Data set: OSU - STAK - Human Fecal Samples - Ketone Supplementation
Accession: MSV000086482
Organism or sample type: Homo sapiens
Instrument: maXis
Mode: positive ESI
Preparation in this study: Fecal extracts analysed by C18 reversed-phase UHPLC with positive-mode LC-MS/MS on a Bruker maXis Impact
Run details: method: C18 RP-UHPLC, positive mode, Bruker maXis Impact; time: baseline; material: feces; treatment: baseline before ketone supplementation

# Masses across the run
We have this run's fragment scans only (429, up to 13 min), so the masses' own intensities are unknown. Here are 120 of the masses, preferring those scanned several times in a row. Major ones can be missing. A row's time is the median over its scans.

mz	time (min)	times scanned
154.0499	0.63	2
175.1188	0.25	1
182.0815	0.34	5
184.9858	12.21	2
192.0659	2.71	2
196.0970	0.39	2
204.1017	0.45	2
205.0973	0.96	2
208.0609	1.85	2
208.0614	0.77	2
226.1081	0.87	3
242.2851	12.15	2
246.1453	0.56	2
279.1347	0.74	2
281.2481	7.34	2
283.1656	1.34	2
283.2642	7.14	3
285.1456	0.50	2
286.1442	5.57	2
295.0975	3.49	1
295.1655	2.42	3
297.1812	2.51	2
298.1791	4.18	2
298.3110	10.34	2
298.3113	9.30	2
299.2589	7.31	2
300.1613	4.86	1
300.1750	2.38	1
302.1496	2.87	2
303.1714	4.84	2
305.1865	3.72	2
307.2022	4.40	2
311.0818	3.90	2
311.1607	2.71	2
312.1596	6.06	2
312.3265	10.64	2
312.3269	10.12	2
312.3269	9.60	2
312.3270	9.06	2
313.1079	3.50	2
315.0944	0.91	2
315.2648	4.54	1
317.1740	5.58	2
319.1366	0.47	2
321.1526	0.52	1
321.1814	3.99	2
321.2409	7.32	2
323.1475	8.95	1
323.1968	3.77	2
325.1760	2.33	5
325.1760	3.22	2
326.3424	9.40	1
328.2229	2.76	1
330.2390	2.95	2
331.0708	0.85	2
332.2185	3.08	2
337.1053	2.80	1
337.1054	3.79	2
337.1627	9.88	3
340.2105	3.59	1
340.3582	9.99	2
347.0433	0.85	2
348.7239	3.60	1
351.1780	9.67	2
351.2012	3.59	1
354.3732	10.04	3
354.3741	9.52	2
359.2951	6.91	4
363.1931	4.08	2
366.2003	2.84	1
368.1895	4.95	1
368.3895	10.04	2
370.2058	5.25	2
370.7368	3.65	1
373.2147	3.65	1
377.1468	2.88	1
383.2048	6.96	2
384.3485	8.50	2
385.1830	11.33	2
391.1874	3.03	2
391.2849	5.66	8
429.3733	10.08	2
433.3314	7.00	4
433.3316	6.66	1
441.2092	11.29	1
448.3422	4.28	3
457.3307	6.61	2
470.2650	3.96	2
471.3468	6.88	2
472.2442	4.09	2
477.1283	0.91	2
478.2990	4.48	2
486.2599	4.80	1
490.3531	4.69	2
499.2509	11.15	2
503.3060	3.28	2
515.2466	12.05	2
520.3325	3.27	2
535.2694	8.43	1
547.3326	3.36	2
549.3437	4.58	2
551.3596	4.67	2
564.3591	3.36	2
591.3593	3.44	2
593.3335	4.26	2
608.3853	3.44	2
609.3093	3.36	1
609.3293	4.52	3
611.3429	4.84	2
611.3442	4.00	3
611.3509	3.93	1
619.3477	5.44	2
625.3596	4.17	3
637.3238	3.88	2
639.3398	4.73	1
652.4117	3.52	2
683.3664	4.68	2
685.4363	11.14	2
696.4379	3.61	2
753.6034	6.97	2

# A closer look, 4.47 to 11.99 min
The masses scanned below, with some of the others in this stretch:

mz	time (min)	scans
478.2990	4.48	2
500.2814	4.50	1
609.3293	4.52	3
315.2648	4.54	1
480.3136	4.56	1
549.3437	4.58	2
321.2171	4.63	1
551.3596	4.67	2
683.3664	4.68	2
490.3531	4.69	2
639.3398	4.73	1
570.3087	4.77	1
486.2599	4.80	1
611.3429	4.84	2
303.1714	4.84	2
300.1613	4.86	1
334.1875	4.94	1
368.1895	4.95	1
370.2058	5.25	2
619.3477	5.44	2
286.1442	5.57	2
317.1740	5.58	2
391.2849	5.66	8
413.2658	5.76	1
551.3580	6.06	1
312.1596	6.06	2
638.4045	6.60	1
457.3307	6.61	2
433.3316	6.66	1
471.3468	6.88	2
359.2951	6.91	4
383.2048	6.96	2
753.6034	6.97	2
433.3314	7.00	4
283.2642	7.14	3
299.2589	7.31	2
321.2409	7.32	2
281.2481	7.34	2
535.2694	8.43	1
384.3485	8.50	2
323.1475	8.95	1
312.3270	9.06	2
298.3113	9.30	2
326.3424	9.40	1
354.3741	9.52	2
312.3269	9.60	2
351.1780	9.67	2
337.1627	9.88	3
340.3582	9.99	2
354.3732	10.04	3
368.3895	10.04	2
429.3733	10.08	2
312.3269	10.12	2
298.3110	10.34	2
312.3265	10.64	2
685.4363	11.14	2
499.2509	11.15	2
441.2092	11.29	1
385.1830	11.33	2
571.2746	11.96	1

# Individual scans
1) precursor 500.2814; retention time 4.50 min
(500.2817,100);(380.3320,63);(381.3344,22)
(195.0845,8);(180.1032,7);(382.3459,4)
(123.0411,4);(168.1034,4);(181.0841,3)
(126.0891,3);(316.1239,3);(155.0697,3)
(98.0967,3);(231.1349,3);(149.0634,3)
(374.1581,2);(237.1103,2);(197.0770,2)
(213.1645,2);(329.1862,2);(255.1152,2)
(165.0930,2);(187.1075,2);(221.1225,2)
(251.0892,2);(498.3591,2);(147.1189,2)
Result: Peaks explained: 195.0845 C11H15OS+, 181.0841 C8H14NaO3+, 126.0891 C5H13NNaO+, 123.0411 C5H8NaO2+. Tentative composition C27H43NNaO4S+.

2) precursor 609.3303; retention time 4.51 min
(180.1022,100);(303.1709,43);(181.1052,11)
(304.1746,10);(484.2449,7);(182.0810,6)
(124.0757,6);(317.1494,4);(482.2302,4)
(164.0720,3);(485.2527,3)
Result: Assigned product ions: 303.1709 C17H23N2O3+, 182.0810 C9H12NO3+, 180.1022 C10H14NO2+, 124.0757 C7H10NO+. Likely formula C33H44N4O7 ([M+H]+, ion C33H45N4O7+). Class: Tetrapyrroles and derivatives.

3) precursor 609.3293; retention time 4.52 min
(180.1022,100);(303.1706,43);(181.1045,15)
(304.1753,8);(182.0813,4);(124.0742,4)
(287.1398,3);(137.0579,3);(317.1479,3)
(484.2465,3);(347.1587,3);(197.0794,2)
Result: Fragment formulas: 303.1706 C17H23N2O3+, 182.0813 C9H12NO3+, 180.1022 C10H14NO2+. Likely formula C33H44N4O7 ([M+H]+, ion C33H45N4O7+). Class: Tetrapyrroles and derivatives.

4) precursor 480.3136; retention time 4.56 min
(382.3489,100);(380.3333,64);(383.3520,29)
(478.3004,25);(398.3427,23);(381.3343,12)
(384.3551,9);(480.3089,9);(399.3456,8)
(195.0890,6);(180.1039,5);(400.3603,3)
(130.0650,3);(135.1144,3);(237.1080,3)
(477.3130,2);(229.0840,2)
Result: Tentative formulas, best first: C27H46NO4S+, score 0.30.

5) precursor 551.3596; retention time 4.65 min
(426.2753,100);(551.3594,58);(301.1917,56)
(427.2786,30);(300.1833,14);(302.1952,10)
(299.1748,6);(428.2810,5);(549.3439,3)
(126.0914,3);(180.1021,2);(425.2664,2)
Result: Fragments: 426.2753 C25H36N3O3+, 301.1917 C18H25N2O2+. Tentative composition C32H47N4O4+.

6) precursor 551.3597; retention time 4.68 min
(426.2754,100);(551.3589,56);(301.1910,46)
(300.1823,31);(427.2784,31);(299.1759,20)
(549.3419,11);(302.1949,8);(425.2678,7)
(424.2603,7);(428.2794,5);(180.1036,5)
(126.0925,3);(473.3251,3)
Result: Fragments: 301.1910 C18H25N2O2+, 299.1759 C18H23N2O2+. Tentative composition C32H47N4O4+.

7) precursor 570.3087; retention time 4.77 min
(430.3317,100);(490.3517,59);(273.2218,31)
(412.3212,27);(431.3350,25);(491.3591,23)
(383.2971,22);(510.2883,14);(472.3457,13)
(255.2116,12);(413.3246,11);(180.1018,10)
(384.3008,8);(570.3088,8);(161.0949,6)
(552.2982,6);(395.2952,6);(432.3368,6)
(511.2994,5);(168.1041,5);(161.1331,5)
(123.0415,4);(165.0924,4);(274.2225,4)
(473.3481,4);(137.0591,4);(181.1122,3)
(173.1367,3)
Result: Precursor loses C2H4O2 to 510.2883, SO3 to 490.3517. Assigned ions: 490.3517 C29H48NO5+, 383.2971 C23H43O2S+, 273.2218 C19H29O+. Tentative composition C29H48NO8S+.

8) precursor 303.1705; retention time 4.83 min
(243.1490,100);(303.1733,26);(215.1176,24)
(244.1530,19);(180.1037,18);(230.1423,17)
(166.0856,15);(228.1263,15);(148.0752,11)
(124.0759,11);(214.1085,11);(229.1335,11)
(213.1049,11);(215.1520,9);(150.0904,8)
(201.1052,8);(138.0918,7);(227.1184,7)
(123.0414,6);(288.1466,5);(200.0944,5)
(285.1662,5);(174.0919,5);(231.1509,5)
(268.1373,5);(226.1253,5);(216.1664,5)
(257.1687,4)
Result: Precursor loses C2H4O2 to 243.1490. Fragments: 243.1490 C15H19N2O+, 229.1335 C14H17N2O+, 215.1176 C13H15N2O+, 166.0856 C9H12NO2+, 148.0752 C9H10NO+, 124.0759 C7H10NO+. [M+H]+ of C17H22N2O3; a weak lead is CCC1=C(C)C(=O)NC1=Cc1[nH]c(C)c(CCC(=O)O)c1C or something close to it. Class: Tetrapyrroles and derivatives.
Chance of each structure for C17H22N2O3 [M+H]+: CCC1=C(C)C(=O)NC1=Cc1[nH]c(C)c(CCC(=O)O)c1C (0.20); CCC1=C(CC)C(=Cc2[nH]cc(CCC(=O)O)c2C)NC1=O (0.04); CCC1=C(C)C(=O)NC1=Cc1cc(C)c(CCCC(=O)O)[nH]1 (0.03); not listed (0.73)

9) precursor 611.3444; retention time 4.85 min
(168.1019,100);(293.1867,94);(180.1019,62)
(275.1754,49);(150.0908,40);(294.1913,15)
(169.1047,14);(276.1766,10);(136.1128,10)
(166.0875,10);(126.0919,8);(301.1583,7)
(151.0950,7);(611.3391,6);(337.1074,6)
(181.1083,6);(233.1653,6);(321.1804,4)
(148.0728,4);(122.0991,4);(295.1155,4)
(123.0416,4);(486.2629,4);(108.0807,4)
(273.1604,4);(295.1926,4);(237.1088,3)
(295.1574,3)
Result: Fragment formulas: 293.1867 C16H25N2O3+, 168.1019 C9H14NO2+. Likely formula C33H46N4O7 ([M+H]+, ion C33H47N4O7+). Class: Tetrapyrroles and derivatives.

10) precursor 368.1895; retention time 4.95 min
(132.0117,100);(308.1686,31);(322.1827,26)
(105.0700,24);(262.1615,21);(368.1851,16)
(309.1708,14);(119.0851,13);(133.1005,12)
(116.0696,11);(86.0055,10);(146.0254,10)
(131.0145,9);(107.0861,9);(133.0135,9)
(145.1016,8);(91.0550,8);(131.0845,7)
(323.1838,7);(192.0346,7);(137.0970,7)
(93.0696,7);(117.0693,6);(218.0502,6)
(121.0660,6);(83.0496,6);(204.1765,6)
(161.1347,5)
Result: Precursor loses CH2O2 to 322.1827, C2H4O2 to 308.1686. Fragments: 308.1686 C17H26NO2S+, 132.0117 C4H6NO2S+. Likely formula C19H29NO4S ([M+H]+, ion C19H30NO4S+).

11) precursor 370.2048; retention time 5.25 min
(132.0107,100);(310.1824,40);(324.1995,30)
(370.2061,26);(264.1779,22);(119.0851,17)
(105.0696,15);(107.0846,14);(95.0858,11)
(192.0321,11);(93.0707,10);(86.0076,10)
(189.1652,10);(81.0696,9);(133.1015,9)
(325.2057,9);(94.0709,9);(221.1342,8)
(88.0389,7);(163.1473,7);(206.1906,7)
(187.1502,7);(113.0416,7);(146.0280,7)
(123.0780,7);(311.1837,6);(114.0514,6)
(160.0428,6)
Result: Precursor loses CH2O2 to 324.1995, C2H4O2 to 310.1824. Likely formula C19H31NO4S ([M+H]+, ion C19H32NO4S+). Class: Carboxylic acids and derivatives.

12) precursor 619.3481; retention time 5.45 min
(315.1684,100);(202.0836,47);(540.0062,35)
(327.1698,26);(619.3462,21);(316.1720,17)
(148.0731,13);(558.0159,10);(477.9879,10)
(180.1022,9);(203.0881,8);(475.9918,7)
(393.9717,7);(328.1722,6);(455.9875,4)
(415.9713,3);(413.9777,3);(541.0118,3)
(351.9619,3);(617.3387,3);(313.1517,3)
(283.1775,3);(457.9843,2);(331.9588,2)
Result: Fragments: 202.0836 C10H13NNaO2+, 180.1022 C10H14NO2+, 148.0731 C7H11NNaO+. [M+Na]+ of C33H48N4O6, probably Stercobilinogen, CCC1C(=O)NC(Cc2[nH]c(Cc3[nH]c(CC4NC(=O)C(C)C4CC)c(C)c3CCC(=O)O)c(CCC(=O)O)c2C)C1C.
Chance of each structure for C33H48N4O6 [M+Na]+: Stercobilinogen, CCC1C(=O)NC(Cc2[nH]c(Cc3[nH]c(CC4NC(=O)C(C)C4CC)c(C)c3CCC(=O)O)c(CCC(=O)O)c2C)C1C (0.71); not listed (0.29)

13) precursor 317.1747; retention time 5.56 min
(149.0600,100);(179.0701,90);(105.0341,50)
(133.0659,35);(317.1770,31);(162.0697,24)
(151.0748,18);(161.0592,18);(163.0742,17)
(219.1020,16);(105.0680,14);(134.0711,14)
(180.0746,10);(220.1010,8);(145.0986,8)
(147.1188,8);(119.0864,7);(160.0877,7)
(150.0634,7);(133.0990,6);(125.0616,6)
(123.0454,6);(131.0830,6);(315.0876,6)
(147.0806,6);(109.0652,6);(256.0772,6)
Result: Fragment formulas: 179.0701 C10H11O3+, 149.0600 C9H9O2+. Likely formula C19H24O4 ([M+H]+, ion C19H25O4+).

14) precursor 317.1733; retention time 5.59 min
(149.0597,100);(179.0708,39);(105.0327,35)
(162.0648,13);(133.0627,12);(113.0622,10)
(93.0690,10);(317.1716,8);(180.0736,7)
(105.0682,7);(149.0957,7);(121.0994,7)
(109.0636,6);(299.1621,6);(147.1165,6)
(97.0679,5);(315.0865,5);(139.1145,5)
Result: Fragments: 179.0708 C10H11O3+, 149.0597 C9H9O2+, 133.0627 C7H10NaO+, 105.0327 C7H5O+. Likely formula C17H26O4 ([M+Na]+, ion C17H26NaO4+).
Chance of each structure for C17H26O4 [M+Na]+: 2-(2-hexoxyethoxy)ethyl benzoate, CCCCCCOCCOCCOC(=O)c1ccccc1 (0.48); not listed (0.52)

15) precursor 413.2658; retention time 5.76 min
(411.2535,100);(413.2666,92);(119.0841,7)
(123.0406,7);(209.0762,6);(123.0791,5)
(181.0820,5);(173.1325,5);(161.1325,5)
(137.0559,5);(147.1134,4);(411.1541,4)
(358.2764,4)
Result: Ion formula C24H38NaO4+; adduct and structure open. This scan alone may not settle the call.

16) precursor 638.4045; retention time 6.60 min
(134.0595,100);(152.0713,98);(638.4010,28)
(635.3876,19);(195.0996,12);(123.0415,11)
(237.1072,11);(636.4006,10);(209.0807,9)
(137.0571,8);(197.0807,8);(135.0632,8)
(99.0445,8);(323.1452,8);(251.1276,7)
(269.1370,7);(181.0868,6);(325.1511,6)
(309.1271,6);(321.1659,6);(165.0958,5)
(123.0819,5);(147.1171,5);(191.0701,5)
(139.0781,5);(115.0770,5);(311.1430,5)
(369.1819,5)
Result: By mass alone: 152.0713 C8H10NO2+, 147.1171 C11H15+, 99.0445 C5H7O2+.

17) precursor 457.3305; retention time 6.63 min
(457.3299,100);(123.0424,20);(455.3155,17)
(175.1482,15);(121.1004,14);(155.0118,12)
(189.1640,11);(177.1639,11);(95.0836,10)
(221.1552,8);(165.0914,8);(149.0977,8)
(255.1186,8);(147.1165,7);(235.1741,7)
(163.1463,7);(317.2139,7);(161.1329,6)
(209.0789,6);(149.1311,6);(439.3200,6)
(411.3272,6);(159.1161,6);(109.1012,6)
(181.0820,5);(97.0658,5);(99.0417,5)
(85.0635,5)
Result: Precursor loses H2O to 439.3200. Fragment formulas: 189.1640 C14H21+, 177.1639 C13H21+, 175.1482 C13H19+, 121.1004 C9H13+. Tentative composition C29H45O4+.

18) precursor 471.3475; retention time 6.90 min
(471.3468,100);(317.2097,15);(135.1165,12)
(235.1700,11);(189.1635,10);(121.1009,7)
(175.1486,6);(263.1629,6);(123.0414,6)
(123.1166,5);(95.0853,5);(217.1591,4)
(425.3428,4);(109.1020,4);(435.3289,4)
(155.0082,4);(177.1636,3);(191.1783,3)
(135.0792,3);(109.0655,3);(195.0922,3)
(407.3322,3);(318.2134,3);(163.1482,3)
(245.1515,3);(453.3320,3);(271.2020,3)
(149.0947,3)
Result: Precursor loses CH2O2 to 425.3428, CH2O2 + H2O to 407.3322. Peaks explained: 317.2097 C20H29O3+, 235.1700 C15H23O2+, 189.1635 C14H21+, 175.1486 C13H19+, 135.1165 C10H15+, 121.1009 C9H13+. [M+H]+ of C30H46O4, probably enoxolone, CC1(C(=O)O)CCC2(C)CCC3(C)C(=CC(=O)C4C5(C)CCC(O)C(C)(C)C5CCC43C)C2C1.
Chance of each structure for C30H46O4 [M+H]+: enoxolone, CC1(C(=O)O)CCC2(C)CCC3(C)C(=CC(=O)C4C5(C)CCC(O)C(C)(C)C5CCC43C)C2C1 (0.83); not listed (0.17)

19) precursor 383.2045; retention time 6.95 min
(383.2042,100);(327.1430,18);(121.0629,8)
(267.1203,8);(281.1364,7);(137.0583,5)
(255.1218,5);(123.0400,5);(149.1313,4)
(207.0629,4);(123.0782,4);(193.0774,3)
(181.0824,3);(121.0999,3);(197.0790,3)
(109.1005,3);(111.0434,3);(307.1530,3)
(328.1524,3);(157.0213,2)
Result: Assigned product ions: 327.1430 C14H24NaO7+, 267.1203 C12H20NaO5+, 207.0629 C9H12NaO4+, 149.1313 C11H17+, 137.0583 C6H10NaO2+, 121.0629 C6H10NaO+. [M+Na]+ of C18H32O7, probably Tributyl citrate, CCCCOC(=O)CC(O)(CC(=O)OCCCC)C(=O)OCCCC. Class: Carboxylic acids and derivatives.
Chance of each structure for C18H32O7 [M+Na]+: Tributyl citrate, CCCCOC(=O)CC(O)(CC(=O)OCCCC)C(=O)OCCCC (0.82); tris(2-methylpropyl) 2-hydroxypropane-1,2,3-tricarboxylate, CC(C)COC(=O)CC(O)(CC(=O)OCC(C)C)C(=O)OCC(C)C (0.05); dibutyl 2-(1-butylperoxyethenyl)-2-hydroxybutanedioate, C=C(OOCCCC)C(O)(CC(=O)OCCCC)C(=O)OCCCC (0.03); not listed (0.10)

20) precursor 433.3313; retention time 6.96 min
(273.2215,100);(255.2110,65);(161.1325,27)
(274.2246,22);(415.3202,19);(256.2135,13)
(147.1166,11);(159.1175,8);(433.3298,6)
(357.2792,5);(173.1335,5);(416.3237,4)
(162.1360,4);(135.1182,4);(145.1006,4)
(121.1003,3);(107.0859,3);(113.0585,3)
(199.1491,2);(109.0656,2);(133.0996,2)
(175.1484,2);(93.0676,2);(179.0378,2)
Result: Precursor loses H2O to 415.3202. Fragment formulas: 415.3202 C27H43O3+, 273.2215 C19H29O+, 255.2110 C19H27+, 161.1325 C12H17+, 159.1175 C12H15+, 147.1166 C11H15+. [M+H]+ of C27H44O4; a weak lead is Barbourgenin, CC1C2C(CC3C4CCC5CC(O)CCC5(C)C4CCC32C)OC12CCC(CO)CO2 or something close to it.

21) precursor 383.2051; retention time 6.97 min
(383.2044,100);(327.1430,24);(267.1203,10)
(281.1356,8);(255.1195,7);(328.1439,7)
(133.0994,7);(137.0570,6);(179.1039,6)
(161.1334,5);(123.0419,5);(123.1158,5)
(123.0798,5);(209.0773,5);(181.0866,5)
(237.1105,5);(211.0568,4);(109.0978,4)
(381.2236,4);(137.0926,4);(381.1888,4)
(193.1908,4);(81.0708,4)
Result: Precursor loses C4H8 to 327.1430. Assigned product ions: 327.1430 C14H24NaO7+, 281.1356 C13H22NaO5+, 267.1203 C12H20NaO5+, 255.1195 C11H20NaO5+, 179.1039 C9H16NaO2+, 137.0570 C6H10NaO2+. [M+Na]+ of C18H32O7; a weak lead is Tributyl citrate, CCCCOC(=O)CC(O)(CC(=O)OCCCC)C(=O)OCCCC or something close to it.
Chance of each structure for C18H32O7 [M+Na]+: Tributyl citrate, CCCCOC(=O)CC(O)(CC(=O)OCCCC)C(=O)OCCCC (0.34); C#CCOCCOCCOCCOCCOCCC(=O)OC(C)(C)C (0.19); not listed (0.47)

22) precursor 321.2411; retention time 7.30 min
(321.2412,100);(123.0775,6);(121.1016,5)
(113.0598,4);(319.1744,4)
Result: [M+Na]+ of C18H34O3; best candidate, uncertain: 10-Oxooctadecanoic acid, CCCCCCCCC(=O)CCCCCCCCC(=O)O. Class: Fatty Acyls. Another ion of the same compound would help confirm this.

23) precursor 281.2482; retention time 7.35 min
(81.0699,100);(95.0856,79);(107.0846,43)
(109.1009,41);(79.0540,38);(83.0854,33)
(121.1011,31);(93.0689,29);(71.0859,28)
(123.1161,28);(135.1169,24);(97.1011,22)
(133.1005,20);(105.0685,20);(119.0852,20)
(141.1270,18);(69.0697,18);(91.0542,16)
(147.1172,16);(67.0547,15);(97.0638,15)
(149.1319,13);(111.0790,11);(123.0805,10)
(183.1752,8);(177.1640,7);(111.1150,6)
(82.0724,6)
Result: Assigned product ions: 107.0846 C8H11+, 95.0856 C7H11+, 81.0699 C6H9+. Tentatively the lipid FA 18:1;O (C18H34O3, [M+H-H2O]+).

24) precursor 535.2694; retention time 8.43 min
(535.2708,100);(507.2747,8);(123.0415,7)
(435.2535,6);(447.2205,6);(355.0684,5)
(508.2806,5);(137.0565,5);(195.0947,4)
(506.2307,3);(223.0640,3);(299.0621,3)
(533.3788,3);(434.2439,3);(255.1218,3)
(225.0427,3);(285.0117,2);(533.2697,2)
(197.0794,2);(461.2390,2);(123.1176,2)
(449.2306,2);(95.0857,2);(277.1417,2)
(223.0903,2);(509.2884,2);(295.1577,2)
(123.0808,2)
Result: Precursor loses CO to 507.2747. By mass alone: 123.1176 C9H15+, 123.0808 C8H11O+, 95.0857 C7H11+.

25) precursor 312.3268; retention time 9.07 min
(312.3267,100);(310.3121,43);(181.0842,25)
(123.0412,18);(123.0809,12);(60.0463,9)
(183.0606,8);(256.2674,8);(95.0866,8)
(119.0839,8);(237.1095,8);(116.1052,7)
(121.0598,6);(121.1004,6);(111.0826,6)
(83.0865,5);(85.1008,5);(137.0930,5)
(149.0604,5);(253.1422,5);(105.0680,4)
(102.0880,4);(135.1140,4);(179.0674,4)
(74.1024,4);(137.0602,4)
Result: Tentative composition C20H42NO+. This scan alone may not settle the call.

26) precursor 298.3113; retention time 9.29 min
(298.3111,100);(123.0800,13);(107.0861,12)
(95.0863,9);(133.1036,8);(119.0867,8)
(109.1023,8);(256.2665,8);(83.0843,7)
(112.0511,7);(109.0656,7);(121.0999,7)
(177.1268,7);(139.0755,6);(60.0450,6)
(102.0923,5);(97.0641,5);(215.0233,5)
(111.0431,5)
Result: Assigned ions: 107.0861 C8H11+, 95.0863 C7H11+. Tentative composition C19H40NO+.

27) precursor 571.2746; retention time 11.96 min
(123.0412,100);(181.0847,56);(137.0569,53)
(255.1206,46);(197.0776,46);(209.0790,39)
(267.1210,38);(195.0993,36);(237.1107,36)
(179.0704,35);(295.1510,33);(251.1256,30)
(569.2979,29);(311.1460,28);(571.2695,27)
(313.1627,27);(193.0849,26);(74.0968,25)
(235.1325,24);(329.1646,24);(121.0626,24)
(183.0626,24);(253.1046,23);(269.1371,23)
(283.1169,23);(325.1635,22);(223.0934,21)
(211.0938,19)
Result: By mass alone: 74.0968 C4H12N+.

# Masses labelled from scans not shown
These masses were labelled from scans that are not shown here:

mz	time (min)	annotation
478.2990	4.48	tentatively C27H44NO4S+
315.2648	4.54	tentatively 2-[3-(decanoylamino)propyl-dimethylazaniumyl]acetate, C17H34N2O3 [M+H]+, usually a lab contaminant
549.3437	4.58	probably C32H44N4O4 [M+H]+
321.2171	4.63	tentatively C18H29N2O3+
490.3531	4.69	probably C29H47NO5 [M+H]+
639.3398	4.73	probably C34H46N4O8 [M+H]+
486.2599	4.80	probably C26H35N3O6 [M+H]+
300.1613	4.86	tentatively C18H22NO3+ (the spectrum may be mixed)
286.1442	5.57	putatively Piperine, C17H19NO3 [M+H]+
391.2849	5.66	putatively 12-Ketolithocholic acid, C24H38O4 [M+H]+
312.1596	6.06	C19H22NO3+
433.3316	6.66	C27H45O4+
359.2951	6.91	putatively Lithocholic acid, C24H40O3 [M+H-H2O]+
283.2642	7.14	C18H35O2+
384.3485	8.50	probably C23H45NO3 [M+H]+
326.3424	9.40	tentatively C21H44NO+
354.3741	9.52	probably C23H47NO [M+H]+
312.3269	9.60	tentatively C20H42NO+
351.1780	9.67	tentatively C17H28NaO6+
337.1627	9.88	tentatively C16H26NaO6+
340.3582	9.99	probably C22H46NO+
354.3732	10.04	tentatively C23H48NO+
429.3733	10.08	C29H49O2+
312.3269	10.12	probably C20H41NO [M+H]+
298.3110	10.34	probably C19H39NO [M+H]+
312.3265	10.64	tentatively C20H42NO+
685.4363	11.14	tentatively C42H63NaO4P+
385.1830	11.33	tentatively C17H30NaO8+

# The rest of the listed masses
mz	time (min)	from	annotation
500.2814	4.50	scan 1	tentatively C27H43NNaO4S+
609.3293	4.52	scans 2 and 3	probably C33H44N4O7 [M+H]+
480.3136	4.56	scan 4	no label
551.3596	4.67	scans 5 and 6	tentatively C32H47N4O4+
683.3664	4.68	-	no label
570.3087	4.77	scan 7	tentatively C29H48NO8S+
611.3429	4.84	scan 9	probably C33H46N4O7 [M+H]+
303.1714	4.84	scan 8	tentatively CCC1=C(C)C(=O)NC1=Cc1[nH]c(C)c(CCC(=O)O)c1C or an isomer, C17H22N2O3 [M+H]+
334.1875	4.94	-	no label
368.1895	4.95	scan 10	probably C19H29NO4S [M+H]+
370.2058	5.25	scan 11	probably C19H31NO4S [M+H]+
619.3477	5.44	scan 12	likely Stercobilinogen, C33H48N4O6 [M+Na]+
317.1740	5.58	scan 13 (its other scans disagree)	probably C19H24O4 [M+H]+
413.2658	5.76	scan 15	probably C24H38NaO4+
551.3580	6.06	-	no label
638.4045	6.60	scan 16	no label
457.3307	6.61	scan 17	tentatively C29H45O4+
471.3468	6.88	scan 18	likely enoxolone, C30H46O4 [M+H]+
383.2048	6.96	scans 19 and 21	likely Tributyl citrate, C18H32O7 [M+Na]+, usually a lab contaminant
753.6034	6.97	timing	probably [2M+H]+ of the molecule that gives 359.2951 (putatively Lithocholic acid)
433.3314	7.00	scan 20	tentatively Barbourgenin or an isomer, C27H44O4 [M+H]+
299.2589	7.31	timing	probably [M+H]+ of the molecule that gives 321.2409 (tentatively 10-Oxooctadecanoic acid)
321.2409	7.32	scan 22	tentatively 10-Oxooctadecanoic acid, C18H34O3 [M+Na]+
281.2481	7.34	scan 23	tentatively FA 18:1;O, C18H34O3 [M+H-H2O]+
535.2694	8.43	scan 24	no label
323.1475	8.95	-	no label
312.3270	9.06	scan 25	tentatively C20H42NO+
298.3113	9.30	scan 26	tentatively C19H40NO+
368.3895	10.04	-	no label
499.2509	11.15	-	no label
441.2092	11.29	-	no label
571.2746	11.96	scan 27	no label

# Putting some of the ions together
- At 6.91 min, 2 masses probably come from one molecule, putatively Lithocholic acid (C24H40O3): 359.2951 [M+H-H2O]+ and 753.6034 [2M+H]+.
- At 7.32 min, 2 masses probably come from one molecule, tentatively 10-Oxooctadecanoic acid (C18H34O3): 321.2409 [M+Na]+ and 299.2589 [M+H]+.